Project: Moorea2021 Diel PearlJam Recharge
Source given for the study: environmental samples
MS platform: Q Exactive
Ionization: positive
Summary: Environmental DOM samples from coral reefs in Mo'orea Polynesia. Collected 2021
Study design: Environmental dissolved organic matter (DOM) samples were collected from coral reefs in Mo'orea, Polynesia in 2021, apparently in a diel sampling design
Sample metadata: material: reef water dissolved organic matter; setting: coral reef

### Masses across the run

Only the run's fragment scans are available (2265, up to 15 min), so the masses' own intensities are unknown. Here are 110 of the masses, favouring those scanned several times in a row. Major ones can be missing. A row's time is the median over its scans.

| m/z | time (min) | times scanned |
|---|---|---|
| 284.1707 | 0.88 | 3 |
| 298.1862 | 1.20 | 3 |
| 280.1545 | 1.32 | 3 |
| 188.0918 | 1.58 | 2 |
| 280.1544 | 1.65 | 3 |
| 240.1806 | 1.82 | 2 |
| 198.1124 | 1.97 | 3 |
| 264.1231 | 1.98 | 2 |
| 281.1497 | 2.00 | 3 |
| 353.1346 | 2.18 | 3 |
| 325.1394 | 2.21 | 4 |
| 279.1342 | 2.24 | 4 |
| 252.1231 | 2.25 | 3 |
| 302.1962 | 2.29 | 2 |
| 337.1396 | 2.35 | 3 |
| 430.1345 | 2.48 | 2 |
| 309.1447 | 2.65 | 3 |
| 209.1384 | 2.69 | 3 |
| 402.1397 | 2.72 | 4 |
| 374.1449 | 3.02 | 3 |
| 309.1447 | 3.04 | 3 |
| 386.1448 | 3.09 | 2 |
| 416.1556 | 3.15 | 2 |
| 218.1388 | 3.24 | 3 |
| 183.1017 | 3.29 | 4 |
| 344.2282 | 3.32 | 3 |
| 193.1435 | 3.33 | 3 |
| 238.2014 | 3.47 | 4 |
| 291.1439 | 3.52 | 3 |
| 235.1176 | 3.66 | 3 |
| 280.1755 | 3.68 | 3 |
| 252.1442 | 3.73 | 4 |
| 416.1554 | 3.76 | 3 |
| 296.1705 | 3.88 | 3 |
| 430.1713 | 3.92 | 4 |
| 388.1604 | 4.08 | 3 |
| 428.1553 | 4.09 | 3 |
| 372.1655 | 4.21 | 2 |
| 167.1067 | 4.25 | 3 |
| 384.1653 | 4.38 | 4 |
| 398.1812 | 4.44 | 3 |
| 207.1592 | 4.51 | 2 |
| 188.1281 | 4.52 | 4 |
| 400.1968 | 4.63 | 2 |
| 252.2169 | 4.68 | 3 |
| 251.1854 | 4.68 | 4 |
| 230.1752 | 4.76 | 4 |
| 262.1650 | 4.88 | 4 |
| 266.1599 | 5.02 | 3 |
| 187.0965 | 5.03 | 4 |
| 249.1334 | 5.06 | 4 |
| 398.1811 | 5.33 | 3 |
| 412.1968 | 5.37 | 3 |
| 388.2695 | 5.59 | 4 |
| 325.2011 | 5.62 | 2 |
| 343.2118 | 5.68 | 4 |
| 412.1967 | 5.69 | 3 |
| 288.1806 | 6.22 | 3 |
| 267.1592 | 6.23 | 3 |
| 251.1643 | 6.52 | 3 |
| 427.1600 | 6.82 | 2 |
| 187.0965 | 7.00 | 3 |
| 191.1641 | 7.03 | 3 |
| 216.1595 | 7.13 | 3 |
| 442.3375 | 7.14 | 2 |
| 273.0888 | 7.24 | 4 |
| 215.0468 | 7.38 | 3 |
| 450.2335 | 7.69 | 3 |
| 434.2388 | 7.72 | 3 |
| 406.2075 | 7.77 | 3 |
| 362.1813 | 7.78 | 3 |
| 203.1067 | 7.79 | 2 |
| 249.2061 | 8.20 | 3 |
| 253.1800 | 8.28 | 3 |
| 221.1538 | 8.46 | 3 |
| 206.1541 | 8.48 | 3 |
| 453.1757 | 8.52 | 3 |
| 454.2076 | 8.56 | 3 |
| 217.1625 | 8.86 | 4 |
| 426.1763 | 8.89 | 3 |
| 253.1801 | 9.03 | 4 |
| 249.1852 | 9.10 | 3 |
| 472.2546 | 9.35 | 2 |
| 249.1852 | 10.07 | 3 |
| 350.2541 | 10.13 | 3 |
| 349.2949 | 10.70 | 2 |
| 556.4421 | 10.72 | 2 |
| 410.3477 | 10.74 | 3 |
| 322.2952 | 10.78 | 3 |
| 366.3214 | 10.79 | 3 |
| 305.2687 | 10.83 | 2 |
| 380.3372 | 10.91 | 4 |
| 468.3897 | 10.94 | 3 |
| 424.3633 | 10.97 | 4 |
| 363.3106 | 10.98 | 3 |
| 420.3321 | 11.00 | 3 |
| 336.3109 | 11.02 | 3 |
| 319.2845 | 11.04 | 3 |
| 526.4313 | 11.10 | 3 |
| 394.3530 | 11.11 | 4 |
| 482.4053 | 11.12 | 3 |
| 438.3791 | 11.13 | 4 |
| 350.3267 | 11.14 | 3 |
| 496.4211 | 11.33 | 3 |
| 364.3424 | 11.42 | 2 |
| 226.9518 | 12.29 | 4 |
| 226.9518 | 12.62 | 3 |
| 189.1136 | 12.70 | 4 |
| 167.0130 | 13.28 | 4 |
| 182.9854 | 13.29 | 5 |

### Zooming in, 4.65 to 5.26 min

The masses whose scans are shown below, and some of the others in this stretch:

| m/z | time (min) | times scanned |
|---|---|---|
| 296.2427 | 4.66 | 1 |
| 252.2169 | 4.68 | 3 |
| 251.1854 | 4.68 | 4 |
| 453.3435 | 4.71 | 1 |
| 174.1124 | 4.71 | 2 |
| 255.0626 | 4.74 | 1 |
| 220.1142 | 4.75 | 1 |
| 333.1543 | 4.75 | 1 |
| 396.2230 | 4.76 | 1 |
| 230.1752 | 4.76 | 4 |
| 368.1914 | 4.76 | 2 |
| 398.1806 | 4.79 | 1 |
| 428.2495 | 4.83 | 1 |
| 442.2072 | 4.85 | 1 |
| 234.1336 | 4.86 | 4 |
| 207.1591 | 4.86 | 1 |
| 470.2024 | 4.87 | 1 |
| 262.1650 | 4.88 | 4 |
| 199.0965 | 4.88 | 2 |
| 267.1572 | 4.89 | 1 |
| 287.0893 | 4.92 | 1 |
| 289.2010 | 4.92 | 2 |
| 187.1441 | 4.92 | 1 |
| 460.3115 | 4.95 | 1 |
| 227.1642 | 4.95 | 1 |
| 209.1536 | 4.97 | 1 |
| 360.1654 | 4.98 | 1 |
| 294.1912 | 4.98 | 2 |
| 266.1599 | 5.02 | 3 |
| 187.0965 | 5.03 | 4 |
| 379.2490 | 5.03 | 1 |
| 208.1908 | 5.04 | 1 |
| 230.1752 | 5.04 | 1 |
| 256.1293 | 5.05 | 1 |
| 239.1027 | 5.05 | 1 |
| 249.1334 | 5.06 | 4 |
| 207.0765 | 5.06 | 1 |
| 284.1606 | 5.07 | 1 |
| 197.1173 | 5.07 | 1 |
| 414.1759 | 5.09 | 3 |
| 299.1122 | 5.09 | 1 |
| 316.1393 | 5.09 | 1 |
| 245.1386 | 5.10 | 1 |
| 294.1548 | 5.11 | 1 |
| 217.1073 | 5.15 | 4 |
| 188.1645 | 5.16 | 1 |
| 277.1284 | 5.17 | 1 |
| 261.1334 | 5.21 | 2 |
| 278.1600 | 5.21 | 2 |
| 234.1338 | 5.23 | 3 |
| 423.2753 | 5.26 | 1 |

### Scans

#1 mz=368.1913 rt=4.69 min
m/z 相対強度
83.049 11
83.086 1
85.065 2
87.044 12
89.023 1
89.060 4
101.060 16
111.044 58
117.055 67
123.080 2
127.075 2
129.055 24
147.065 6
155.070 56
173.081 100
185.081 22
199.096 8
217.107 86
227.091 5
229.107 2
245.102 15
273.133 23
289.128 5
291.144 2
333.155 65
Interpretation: C15H30NO9+; most likely C15H26O9 as [M+NH4]+. No structure assigned. Class: Glycerolipids.
Peak assignments:
- m/z 83.049 C5H7O+
- m/z 87.044 C4H7O2+
- m/z 101.060 C5H9O2+
- m/z 111.044 C6H7O2+
- m/z 117.055 C5H9O3+
- m/z 129.055 C6H9O3+
- m/z 147.065 C6H11O4+
- m/z 155.070 C8H11O3+
- m/z 173.081 C8H13O4+
- m/z 185.081 C9H13O4+
- m/z 199.096 C10H15O4+
- m/z 217.107 C10H17O5+
- m/z 273.133 C13H21O6+
- m/z 289.128 C13H21O7+
- m/z 333.155 C15H25O8+ (loss of H2O + NH3)

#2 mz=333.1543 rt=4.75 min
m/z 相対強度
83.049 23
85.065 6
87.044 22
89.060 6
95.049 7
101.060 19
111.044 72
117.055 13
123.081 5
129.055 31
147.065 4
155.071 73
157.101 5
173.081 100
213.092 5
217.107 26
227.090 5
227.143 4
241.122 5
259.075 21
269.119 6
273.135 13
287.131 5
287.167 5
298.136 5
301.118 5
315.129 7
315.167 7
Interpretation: Appears at about the same time as scan 1, and the two masses fit one molecule, C15H26O9, as [M+NH4]+ there and [M+H-H2O]+ here. Without that clue: Ranked ion formulas (unconfirmed): C15H25O8+ 0.72. The first would be C15H24O8 as [M+H]+. Under C15H25O8+: fragment formulas: 217.107 C10H17O5+, 213.092 C14H13O2+, 173.081 C8H13O4+, 157.101 C12H13+, 155.071 C8H11O3+, 147.065 C6H11O4+, 129.055 C6H9O3+, 123.081 C8H11O+, 117.055 C5H9O3+, 111.044 C6H7O2+, 101.060 C5H9O2+, 95.049 C6H7O+, 89.060 C4H9O2+, 87.044 C4H7O2+, 85.065 C5H9O+, 83.049 C5H7O+.

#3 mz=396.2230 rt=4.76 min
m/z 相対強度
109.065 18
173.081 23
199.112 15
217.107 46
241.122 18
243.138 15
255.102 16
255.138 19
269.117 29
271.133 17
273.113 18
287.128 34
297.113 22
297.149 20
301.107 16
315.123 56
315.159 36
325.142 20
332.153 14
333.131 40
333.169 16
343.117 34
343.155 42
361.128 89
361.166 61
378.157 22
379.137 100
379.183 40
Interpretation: Ion formula C17H34NO9+; adduct and structure open. This scan alone may not settle the call. Much of the strong signal is not assigned to this ion.

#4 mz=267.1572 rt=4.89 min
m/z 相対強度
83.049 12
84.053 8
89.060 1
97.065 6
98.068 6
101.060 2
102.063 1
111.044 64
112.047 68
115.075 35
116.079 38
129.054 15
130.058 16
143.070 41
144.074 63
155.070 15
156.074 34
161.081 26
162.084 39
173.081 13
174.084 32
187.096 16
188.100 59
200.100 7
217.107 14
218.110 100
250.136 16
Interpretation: Ion formula probably C13H24NaO4+. Another ion of the same compound would help confirm this. Much of the strong signal is not assigned to this ion.

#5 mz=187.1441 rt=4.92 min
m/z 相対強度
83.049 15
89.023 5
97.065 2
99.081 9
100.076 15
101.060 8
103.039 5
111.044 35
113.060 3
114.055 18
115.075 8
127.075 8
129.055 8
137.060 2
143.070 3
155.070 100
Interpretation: Ion formula probably C9H19N2O2+. Another ion of the same compound would help confirm this. Much of the strong signal is not assigned to this ion.

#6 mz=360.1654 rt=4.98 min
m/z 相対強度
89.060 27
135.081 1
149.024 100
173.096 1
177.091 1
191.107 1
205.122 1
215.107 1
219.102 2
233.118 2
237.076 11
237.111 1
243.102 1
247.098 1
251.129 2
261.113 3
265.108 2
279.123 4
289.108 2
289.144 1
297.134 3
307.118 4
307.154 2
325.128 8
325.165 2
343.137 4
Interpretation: [M+NH4]+ of C16H22O8; a weak lead is bis[2-(2-hydroxyethoxy)ethyl] benzene-1,2-dicarboxylate, O=C(OCCOCCO)c1ccccc1C(=O)OCCOCCO or something close to it. Class: Benzene and substituted derivatives.
Peak assignments:
- m/z 89.060 C4H9O2+
- m/z 149.024 C8H5O3+
- m/z 307.118 C16H19O6+ (loss of 2 H2O + NH3)
- m/z 325.128 C16H21O7+ (loss of H2O + NH3)
Structure candidates for C16H22O8 [M+NH4]+, most likely first:
- bis[2-(2-hydroxyethoxy)ethyl] benzene-1,2-dicarboxylate, O=C(OCCOCCO)c1ccccc1C(=O)OCCOCCO: 16%
- not listed: 84%

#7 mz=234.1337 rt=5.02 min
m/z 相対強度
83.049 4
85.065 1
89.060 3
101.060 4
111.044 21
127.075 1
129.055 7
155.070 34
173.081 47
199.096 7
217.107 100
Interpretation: Ion formula C10H20NO5+; adduct and structure open.
Peak assignments:
- m/z 111.044 C6H7O2+
- m/z 129.055 C6H9O3+
- m/z 155.070 C8H11O3+
- m/z 173.081 C8H13O4+ (loss of C2H7NO)
- m/z 199.096 C10H15O4+ (loss of H2O + NH3)
- m/z 217.107 C10H17O5+ (loss of NH3)

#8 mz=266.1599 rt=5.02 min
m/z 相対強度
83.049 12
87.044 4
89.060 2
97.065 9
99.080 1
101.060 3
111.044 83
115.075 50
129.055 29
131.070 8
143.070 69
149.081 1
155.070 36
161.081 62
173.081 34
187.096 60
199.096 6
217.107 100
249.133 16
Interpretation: C11H24NO6+; most likely C11H20O6 as [M+NH4]+. No structure assigned.
Peak assignments:
- m/z 83.049 C5H7O+
- m/z 87.044 C4H7O2+
- m/z 97.065 C6H9O+
- m/z 111.044 C6H7O2+
- m/z 115.075 C6H11O2+
- m/z 129.055 C6H9O3+
- m/z 131.070 C6H11O3+
- m/z 143.070 C7H11O3+
- m/z 155.070 C8H11O3+
- m/z 161.081 C7H13O4+
- m/z 173.081 C8H13O4+
- m/z 187.096 C9H15O4+
- m/z 199.096 C10H15O4+
- m/z 217.107 C10H17O5+
- m/z 249.133 C11H21O6+ (loss of NH3)
Structure candidates for C11H20O6 [M+NH4]+, most likely first:
- 6-O-[2-(2-hydroxyethoxy)ethyl] 1-O-methyl hexanedioate, COC(=O)CCCCC(=O)OCCOCCO (in silico): 15%
- O=C(O)CCCCCC(=O)OCCOCCO (in silico): 3%
- not listed: 82%

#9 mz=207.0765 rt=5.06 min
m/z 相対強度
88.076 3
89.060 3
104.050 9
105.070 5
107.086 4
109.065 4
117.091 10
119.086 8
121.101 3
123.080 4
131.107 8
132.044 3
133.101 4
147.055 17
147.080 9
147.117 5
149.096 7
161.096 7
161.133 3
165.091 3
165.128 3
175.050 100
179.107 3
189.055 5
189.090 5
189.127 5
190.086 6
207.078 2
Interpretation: Ion formula C10H11N2O3+; adduct and structure open. Possibly formed in the source.
Peak assignments:
- m/z 104.050 C7H6N+
- m/z 105.070 C8H9+
- m/z 119.086 C9H11+ (loss of CN2O3)
- m/z 147.055 C8H7N2O+ (loss of C2H4O2)
- m/z 175.050 C9H7N2O2+ (loss of CH4O)
- m/z 207.078 C10H11N2O3+ precursor

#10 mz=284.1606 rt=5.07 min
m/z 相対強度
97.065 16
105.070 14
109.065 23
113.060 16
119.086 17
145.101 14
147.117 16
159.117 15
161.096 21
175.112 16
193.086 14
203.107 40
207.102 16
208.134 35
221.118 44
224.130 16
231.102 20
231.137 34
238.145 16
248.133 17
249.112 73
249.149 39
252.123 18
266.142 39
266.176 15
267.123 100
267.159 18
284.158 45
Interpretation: By mass alone: 159.117 C12H15+, 147.117 C11H15+, 145.101 C11H13+, 119.086 C9H11+, 113.060 C6H9O2+, 109.065 C7H9O+, 105.070 C8H9+, 97.065 C6H9O+.

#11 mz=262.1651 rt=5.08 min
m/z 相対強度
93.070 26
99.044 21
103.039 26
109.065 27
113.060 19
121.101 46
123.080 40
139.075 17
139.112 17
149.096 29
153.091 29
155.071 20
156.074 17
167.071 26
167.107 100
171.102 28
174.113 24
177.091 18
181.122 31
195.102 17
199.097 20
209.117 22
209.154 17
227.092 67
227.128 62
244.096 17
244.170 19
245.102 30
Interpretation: Ion formula C12H24NO5+; adduct and structure open.
Peak assignments:
- m/z 93.070 C7H9+
- m/z 99.044 C5H7O2+
- m/z 103.039 C4H7O3+
- m/z 109.065 C7H9O+
- m/z 113.060 C6H9O2+
- m/z 121.101 C9H13+
- m/z 123.080 C8H11O+
- m/z 139.075 C8H11O2+
- m/z 139.112 C9H15O+
- m/z 149.096 C10H13O+
- m/z 153.091 C9H13O2+
- m/z 167.071 C9H11O3+
- m/z 167.107 C10H15O2+
- m/z 171.102 C9H15O3+ (loss of C3H9NO2)
- m/z 174.113 C8H16NO3+ (loss of C4H8O2)
- m/z 177.091 C11H13O2+
- m/z 181.122 C11H17O2+
- m/z 195.102 C11H15O3+
- m/z 199.097 C10H15O4+
- m/z 209.117 C12H17O3+ (loss of 2 H2O + NH3)
- m/z 227.128 C12H19O4+ (loss of H2O + NH3)

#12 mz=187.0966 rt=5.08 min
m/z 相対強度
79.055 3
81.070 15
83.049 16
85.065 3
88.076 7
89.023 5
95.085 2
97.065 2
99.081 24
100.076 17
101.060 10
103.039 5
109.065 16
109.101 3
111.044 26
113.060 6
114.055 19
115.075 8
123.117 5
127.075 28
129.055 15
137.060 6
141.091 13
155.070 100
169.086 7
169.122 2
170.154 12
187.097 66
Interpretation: Ion formula C9H15O4+; adduct and structure open.
Peak assignments:
- m/z 81.070 C6H9+
- m/z 83.049 C5H7O+
- m/z 89.023 C3H5O3+ (loss of C6H10O)
- m/z 99.081 C6H11O+ (loss of C3H4O3)
- m/z 101.060 C5H9O2+ (loss of C4H6O2)
- m/z 103.039 C4H7O3+ (loss of C5H8O)
- m/z 109.065 C7H9O+ (loss of C2H6O3)
- m/z 111.044 C6H7O2+ (loss of C3H8O2)
- m/z 113.060 C6H9O2+ (loss of C3H6O2)
- m/z 115.075 C6H11O2+ (loss of C3H4O2)
- m/z 127.075 C7H11O2+ (loss of C2H4O2)
- m/z 129.055 C6H9O3+ (loss of C3H6O)
- m/z 137.060 C8H9O2+
- m/z 141.091 C8H13O2+ (loss of CH2O2)
- m/z 155.070 C8H11O3+ (loss of CH4O)
- m/z 169.086 C9H13O3+ (loss of H2O)
- m/z 187.097 C9H15O4+ precursor

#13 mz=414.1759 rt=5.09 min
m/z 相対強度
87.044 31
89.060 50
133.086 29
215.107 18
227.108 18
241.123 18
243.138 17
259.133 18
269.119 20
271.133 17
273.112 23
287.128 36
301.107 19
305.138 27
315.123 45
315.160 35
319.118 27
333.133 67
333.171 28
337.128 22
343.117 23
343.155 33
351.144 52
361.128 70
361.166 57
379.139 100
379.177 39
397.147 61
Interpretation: C19H28NO9+; most likely C19H24O9 as [M+NH4]+. No structure assigned.
Peak assignments:
- m/z 87.044 C4H7O2+
- m/z 89.060 C4H9O2+
- m/z 133.086 C6H13O3+
- m/z 215.107 C14H15O2+
- m/z 227.108 C15H15O2+
- m/z 241.123 C16H17O2+
- m/z 243.138 C16H19O2+
- m/z 259.133 C16H19O3+
- m/z 271.133 C17H19O3+
- m/z 273.112 C16H17O4+
- m/z 287.128 C17H19O4+
- m/z 301.107 C17H17O5+
- m/z 305.138 C17H21O5+
- m/z 315.123 C18H19O5+
- m/z 319.118 C17H19O6+
- m/z 333.133 C18H21O6+
- m/z 337.128 C17H21O7+ (loss of C2H7NO2)
- m/z 343.117 C19H19O6+
- m/z 351.144 C18H23O7+ (loss of CH5NO2)
- m/z 361.128 C19H21O7+ (loss of 2 H2O + NH3)
- m/z 379.139 C19H23O8+ (loss of H2O + NH3)

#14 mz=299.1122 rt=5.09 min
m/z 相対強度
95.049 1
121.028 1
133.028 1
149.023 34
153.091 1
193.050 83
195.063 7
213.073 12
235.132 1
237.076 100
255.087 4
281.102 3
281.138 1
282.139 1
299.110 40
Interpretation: [M+H]+ of C14H18O7; best candidate, uncertain: O=C(OCCO)c1ccc(C(=O)OCCOCCO)cc1. Class: Benzene and substituted derivatives.
Peak assignments:
- m/z 149.023 C8H5O3+
- m/z 193.050 C10H9O4+
- m/z 237.076 C12H13O5+ (loss of C2H6O2)
- m/z 255.087 C12H15O6+ (loss of C2H4O)
- m/z 299.110 C14H19O7+ precursor
Structure candidates for C14H18O7 [M+H]+, most likely first:
- O=C(OCCO)c1ccc(C(=O)OCCOCCO)cc1: 66%
- not listed: 34%

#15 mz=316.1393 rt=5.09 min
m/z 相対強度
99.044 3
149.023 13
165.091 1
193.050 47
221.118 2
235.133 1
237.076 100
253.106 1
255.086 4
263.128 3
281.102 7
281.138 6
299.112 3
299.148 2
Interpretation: Appears at about the same time as scan 14, and the two masses fit one molecule, C14H18O7, as [M+H]+ there and [M+NH4]+ here. The ion is then C14H22NO7+.
Peak assignments:
- m/z 149.023 C8H5O3+
- m/z 237.076 C12H13O5+
- m/z 255.086 C12H15O6+ (loss of C2H7NO)
- m/z 281.102 C14H17O6+ (loss of H2O + NH3)
Structure candidates for C14H18O7 [M+NH4]+, most likely first:
- O=C(OCCO)c1ccc(C(=O)OCCOCCO)cc1: 18%
- 4-[2-[2-(2-hydroxyethoxy)ethoxy]ethoxycarbonyl]benzoic acid, O=C(O)c1ccc(C(=O)OCCOCCOCCO)cc1: 14%
- not listed: 68%

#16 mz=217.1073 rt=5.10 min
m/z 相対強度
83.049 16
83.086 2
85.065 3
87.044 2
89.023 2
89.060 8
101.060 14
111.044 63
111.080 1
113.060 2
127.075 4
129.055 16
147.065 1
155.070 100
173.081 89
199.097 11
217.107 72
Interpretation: Ion formula C10H17O5+; adduct and structure open. Possibly formed in the source.
Peak assignments:
- m/z 83.049 C5H7O+
- m/z 89.060 C4H9O2+
- m/z 101.060 C5H9O2+
- m/z 111.044 C6H7O2+
- m/z 127.075 C7H11O2+ (loss of C3H6O3)
- m/z 129.055 C6H9O3+ (loss of C4H8O2)
- m/z 155.070 C8H11O3+ (loss of C2H6O2)
- m/z 173.081 C8H13O4+ (loss of C2H4O)
- m/z 199.097 C10H15O4+ (loss of H2O)
- m/z 217.107 C10H17O5+ precursor

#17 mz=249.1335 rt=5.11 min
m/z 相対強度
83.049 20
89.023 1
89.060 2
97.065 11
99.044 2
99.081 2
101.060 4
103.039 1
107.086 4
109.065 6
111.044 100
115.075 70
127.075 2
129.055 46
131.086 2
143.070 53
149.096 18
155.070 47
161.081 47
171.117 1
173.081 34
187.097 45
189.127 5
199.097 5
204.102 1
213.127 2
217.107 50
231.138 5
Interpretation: Elutes with scan 8, and together they fit one molecule, C11H20O6, as [M+NH4]+ there and [M+H]+ here. That would make the ion C11H21O6+.
Peak assignments:
- m/z 83.049 C5H7O+
- m/z 97.065 C6H9O+
- m/z 101.060 C5H9O2+
- m/z 109.065 C7H9O+
- m/z 111.044 C6H7O2+
- m/z 115.075 C6H11O2+
- m/z 129.055 C6H9O3+
- m/z 143.070 C7H11O3+
- m/z 149.096 C10H13O+
- m/z 155.070 C8H11O3+
- m/z 161.081 C7H13O4+ (loss of C4H8O2)
- m/z 173.081 C8H13O4+ (loss of C3H8O2)
- m/z 187.097 C9H15O4+ (loss of C2H6O2)
- m/z 199.097 C10H15O4+
- m/z 217.107 C10H17O5+ (loss of CH4O)
Structure candidates for C11H20O6 [M+H]+, most likely first:
- 6-O-[2-(2-hydroxyethoxy)ethyl] 1-O-methyl hexanedioate, COC(=O)CCCCC(=O)OCCOCCO (in silico): 13%
- O=C(O)CCCCCC(=O)OCCOCCO (in silico): 4%
- not listed: 83%

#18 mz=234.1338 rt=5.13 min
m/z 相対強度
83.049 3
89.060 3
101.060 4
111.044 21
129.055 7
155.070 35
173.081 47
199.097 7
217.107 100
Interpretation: Ion formula C10H20NO5+; adduct and structure open.
Peak assignments:
- m/z 111.044 C6H7O2+
- m/z 129.055 C6H9O3+
- m/z 155.070 C8H11O3+
- m/z 173.081 C8H13O4+ (loss of C2H7NO)
- m/z 199.097 C10H15O4+ (loss of H2O + NH3)
- m/z 217.107 C10H17O5+ (loss of NH3)

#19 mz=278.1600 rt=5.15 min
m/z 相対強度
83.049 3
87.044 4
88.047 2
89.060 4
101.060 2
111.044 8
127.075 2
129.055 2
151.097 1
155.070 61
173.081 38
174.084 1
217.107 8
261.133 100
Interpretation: Ion formula C12H24NO6+; adduct and structure open.
Peak assignments:
- m/z 111.044 C6H7O2+
- m/z 173.081 C8H13O4+
- m/z 217.107 C10H17O5+ (loss of C2H7NO)
- m/z 261.133 C12H21O6+ (loss of NH3)

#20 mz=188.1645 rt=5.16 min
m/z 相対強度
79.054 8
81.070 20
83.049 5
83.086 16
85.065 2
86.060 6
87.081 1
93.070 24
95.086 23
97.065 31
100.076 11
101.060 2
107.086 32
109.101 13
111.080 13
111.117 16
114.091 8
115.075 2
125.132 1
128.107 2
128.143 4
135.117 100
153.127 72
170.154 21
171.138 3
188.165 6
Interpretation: Ion formula C10H22NO2+; adduct and structure open.
Peak assignments:
- m/z 79.054 C6H7+
- m/z 81.070 C6H9+
- m/z 83.049 C5H7O+
- m/z 83.086 C6H11+
- m/z 86.060 C4H8NO+
- m/z 93.070 C7H9+
- m/z 95.086 C7H11+
- m/z 97.065 C6H9O+
- m/z 100.076 C5H10NO+ (loss of C5H12O)
- m/z 107.086 C8H11+
- m/z 109.101 C8H13+
- m/z 111.080 C7H11O+
- m/z 111.117 C8H15+ (loss of C2H7NO2)
- m/z 114.091 C6H12NO+ (loss of C4H10O)
- m/z 128.143 C8H18N+ (loss of C2H4O2)
- m/z 135.117 C10H15+ (loss of 2 H2O + NH3)
- m/z 153.127 C10H17O+ (loss of H2O + NH3)
- m/z 170.154 C10H20NO+ (loss of H2O)
- m/z 188.165 C10H22NO2+ precursor

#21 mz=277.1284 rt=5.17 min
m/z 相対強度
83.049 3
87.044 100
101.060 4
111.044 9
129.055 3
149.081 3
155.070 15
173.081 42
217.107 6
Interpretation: C12H21O7+; most likely C12H20O7 as [M+H]+. No structure assigned. Class: Carboxylic acids and derivatives.
Peak assignments:
- m/z 87.044 C4H7O2+
- m/z 111.044 C6H7O2+
- m/z 155.070 C8H11O3+
- m/z 173.081 C8H13O4+
- m/z 217.107 C10H17O5+ (loss of C2H4O2)
Structure candidates for C12H20O7 [M+H]+, most likely first:
- 6-[2-(2-acetyloxyethoxy)ethoxy]-6-oxohexanoic acid, CC(=O)OCCOCCOC(=O)CCCCC(=O)O (in silico): 19%
- not listed: 81%

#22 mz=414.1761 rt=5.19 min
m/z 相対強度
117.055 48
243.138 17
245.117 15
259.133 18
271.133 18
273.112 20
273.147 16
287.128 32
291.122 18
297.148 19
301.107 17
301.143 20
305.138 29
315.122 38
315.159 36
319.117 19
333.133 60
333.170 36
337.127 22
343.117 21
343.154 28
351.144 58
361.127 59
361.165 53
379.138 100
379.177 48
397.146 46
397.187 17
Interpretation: C19H28NO9+; most likely C19H24O9 as [M+NH4]+. No structure assigned.
Peak assignments:
- m/z 117.055 C5H9O3+
- m/z 243.138 C16H19O2+
- m/z 245.117 C15H17O3+
- m/z 259.133 C16H19O3+
- m/z 271.133 C17H19O3+
- m/z 273.112 C16H17O4+
- m/z 287.128 C17H19O4+
- m/z 291.122 C16H19O5+
- m/z 301.107 C17H17O5+
- m/z 301.143 C18H21O4+
- m/z 305.138 C17H21O5+
- m/z 315.122 C18H19O5+
- m/z 319.117 C17H19O6+
- m/z 333.133 C18H21O6+
- m/z 343.117 C19H19O6+
- m/z 351.144 C18H23O7+ (loss of CH5NO2)
- m/z 361.127 C19H21O7+ (loss of 2 H2O + NH3)
- m/z 379.138 C19H23O8+ (loss of H2O + NH3)

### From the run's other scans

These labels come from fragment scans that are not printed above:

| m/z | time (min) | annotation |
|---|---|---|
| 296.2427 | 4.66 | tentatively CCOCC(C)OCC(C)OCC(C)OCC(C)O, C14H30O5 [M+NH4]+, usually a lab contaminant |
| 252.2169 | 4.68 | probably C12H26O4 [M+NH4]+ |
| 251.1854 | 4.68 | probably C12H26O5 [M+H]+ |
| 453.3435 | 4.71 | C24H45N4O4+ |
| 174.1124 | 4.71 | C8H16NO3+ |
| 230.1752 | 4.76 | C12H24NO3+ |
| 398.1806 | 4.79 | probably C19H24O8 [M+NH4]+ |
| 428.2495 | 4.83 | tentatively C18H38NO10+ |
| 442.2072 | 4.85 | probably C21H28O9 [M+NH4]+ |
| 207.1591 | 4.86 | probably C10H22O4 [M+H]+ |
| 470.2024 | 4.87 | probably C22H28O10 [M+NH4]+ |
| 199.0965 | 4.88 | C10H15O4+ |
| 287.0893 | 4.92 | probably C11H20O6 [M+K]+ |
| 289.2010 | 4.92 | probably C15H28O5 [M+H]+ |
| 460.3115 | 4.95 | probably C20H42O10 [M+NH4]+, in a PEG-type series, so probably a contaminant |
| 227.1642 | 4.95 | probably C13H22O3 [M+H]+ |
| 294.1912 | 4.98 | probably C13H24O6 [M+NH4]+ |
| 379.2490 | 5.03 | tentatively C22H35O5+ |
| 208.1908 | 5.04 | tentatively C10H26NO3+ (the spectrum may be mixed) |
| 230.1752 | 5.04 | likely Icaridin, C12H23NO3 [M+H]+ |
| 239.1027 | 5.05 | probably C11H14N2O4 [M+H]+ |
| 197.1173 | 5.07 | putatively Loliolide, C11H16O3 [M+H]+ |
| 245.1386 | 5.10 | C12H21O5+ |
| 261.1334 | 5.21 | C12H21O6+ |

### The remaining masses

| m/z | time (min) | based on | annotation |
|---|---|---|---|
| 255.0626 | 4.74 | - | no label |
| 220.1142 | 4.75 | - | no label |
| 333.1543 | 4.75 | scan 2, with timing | probably [M+H-H2O]+ of the molecule that gives 368.1914 (C15H26O9) |
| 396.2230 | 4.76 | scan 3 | probably C17H34NO9+ (the spectrum may be mixed) |
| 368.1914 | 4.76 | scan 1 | probably C15H26O9 [M+NH4]+ |
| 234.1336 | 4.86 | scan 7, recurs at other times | C10H20NO5+ (perhaps background, or a peak's tail) |
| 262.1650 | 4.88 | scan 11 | C12H24NO5+ |
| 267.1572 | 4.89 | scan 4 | tentatively C13H24NaO4+ (the spectrum may be mixed) |
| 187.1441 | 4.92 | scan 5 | tentatively C9H19N2O2+ (the spectrum may be mixed) |
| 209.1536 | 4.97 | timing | probably [M+H-H2O]+ of the molecule that gives 227.1642 (C13H22O3) |
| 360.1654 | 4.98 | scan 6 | tentatively bis[2-(2-hydroxyethoxy)ethyl] benzene-1,2-dicarboxylate or an isomer, C16H22O8 [M+NH4]+, usually a lab contaminant |
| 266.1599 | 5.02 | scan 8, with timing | probably [M+NH4]+ of the molecule that gives 249.1334 (C11H20O6) |
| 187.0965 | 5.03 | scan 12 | C9H15O4+ |
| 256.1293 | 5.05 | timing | probably [M+NH4]+ of the molecule that gives 239.1027 (C11H14N2O4) |
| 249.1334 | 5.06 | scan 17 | probably C11H20O6 [M+H]+ |
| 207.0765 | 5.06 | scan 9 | C10H11N2O3+ |
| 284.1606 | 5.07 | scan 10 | no label |
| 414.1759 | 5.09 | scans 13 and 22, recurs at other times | probably C19H24O9 [M+NH4]+ (perhaps background, or a peak's tail) |
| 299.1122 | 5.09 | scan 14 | tentatively O=C(OCCO)c1ccc(C(=O)OCCOCCO)cc1, C14H18O7 [M+H]+, usually a lab contaminant |
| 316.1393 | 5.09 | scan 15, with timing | probably [M+NH4]+ of the molecule that gives 299.1122 (tentatively O=C(OCCO)c1ccc(C(=O)OCCOCCO)cc1), usually a lab contaminant |
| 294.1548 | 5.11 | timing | probably [M+NH4]+ of the molecule that gives 277.1284 (C12H20O7) |
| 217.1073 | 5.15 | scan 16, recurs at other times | C10H17O5+ (perhaps background, or a peak's tail) |
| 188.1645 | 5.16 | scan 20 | C10H22NO2+ |
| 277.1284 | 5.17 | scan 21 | probably C12H20O7 [M+H]+ |
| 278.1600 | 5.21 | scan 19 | C12H24NO6+ |
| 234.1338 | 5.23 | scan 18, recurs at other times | C10H20NO5+ (perhaps background, or a peak's tail) |
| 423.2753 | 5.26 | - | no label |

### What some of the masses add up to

- At 4.76 min, 2 masses probably come from one molecule, C15H26O9: 368.1914 [M+NH4]+ and 333.1543 [M+H-H2O]+.
- At 4.95 min, 2 masses probably come from one molecule, C13H22O3: 227.1642 [M+H]+ and 209.1536 [M+H-H2O]+.
- At 5.05 min, 2 masses probably come from one molecule, C11H14N2O4: 239.1027 [M+H]+ and 256.1293 [M+NH4]+.
- At 5.06 min, 2 masses probably come from one molecule, C11H20O6: 249.1334 [M+H]+ and 266.1599 [M+NH4]+.
- At 5.09 min, 2 masses probably come from one molecule, tentatively O=C(OCCO)c1ccc(C(=O)OCCOCCO)cc1 (C14H18O7), usually a lab contaminant: 299.1122 [M+H]+ and 316.1393 [M+NH4]+.
- At 5.17 min, 2 masses probably come from one molecule, C12H20O7: 277.1284 [M+H]+ and 294.1548 [M+NH4]+.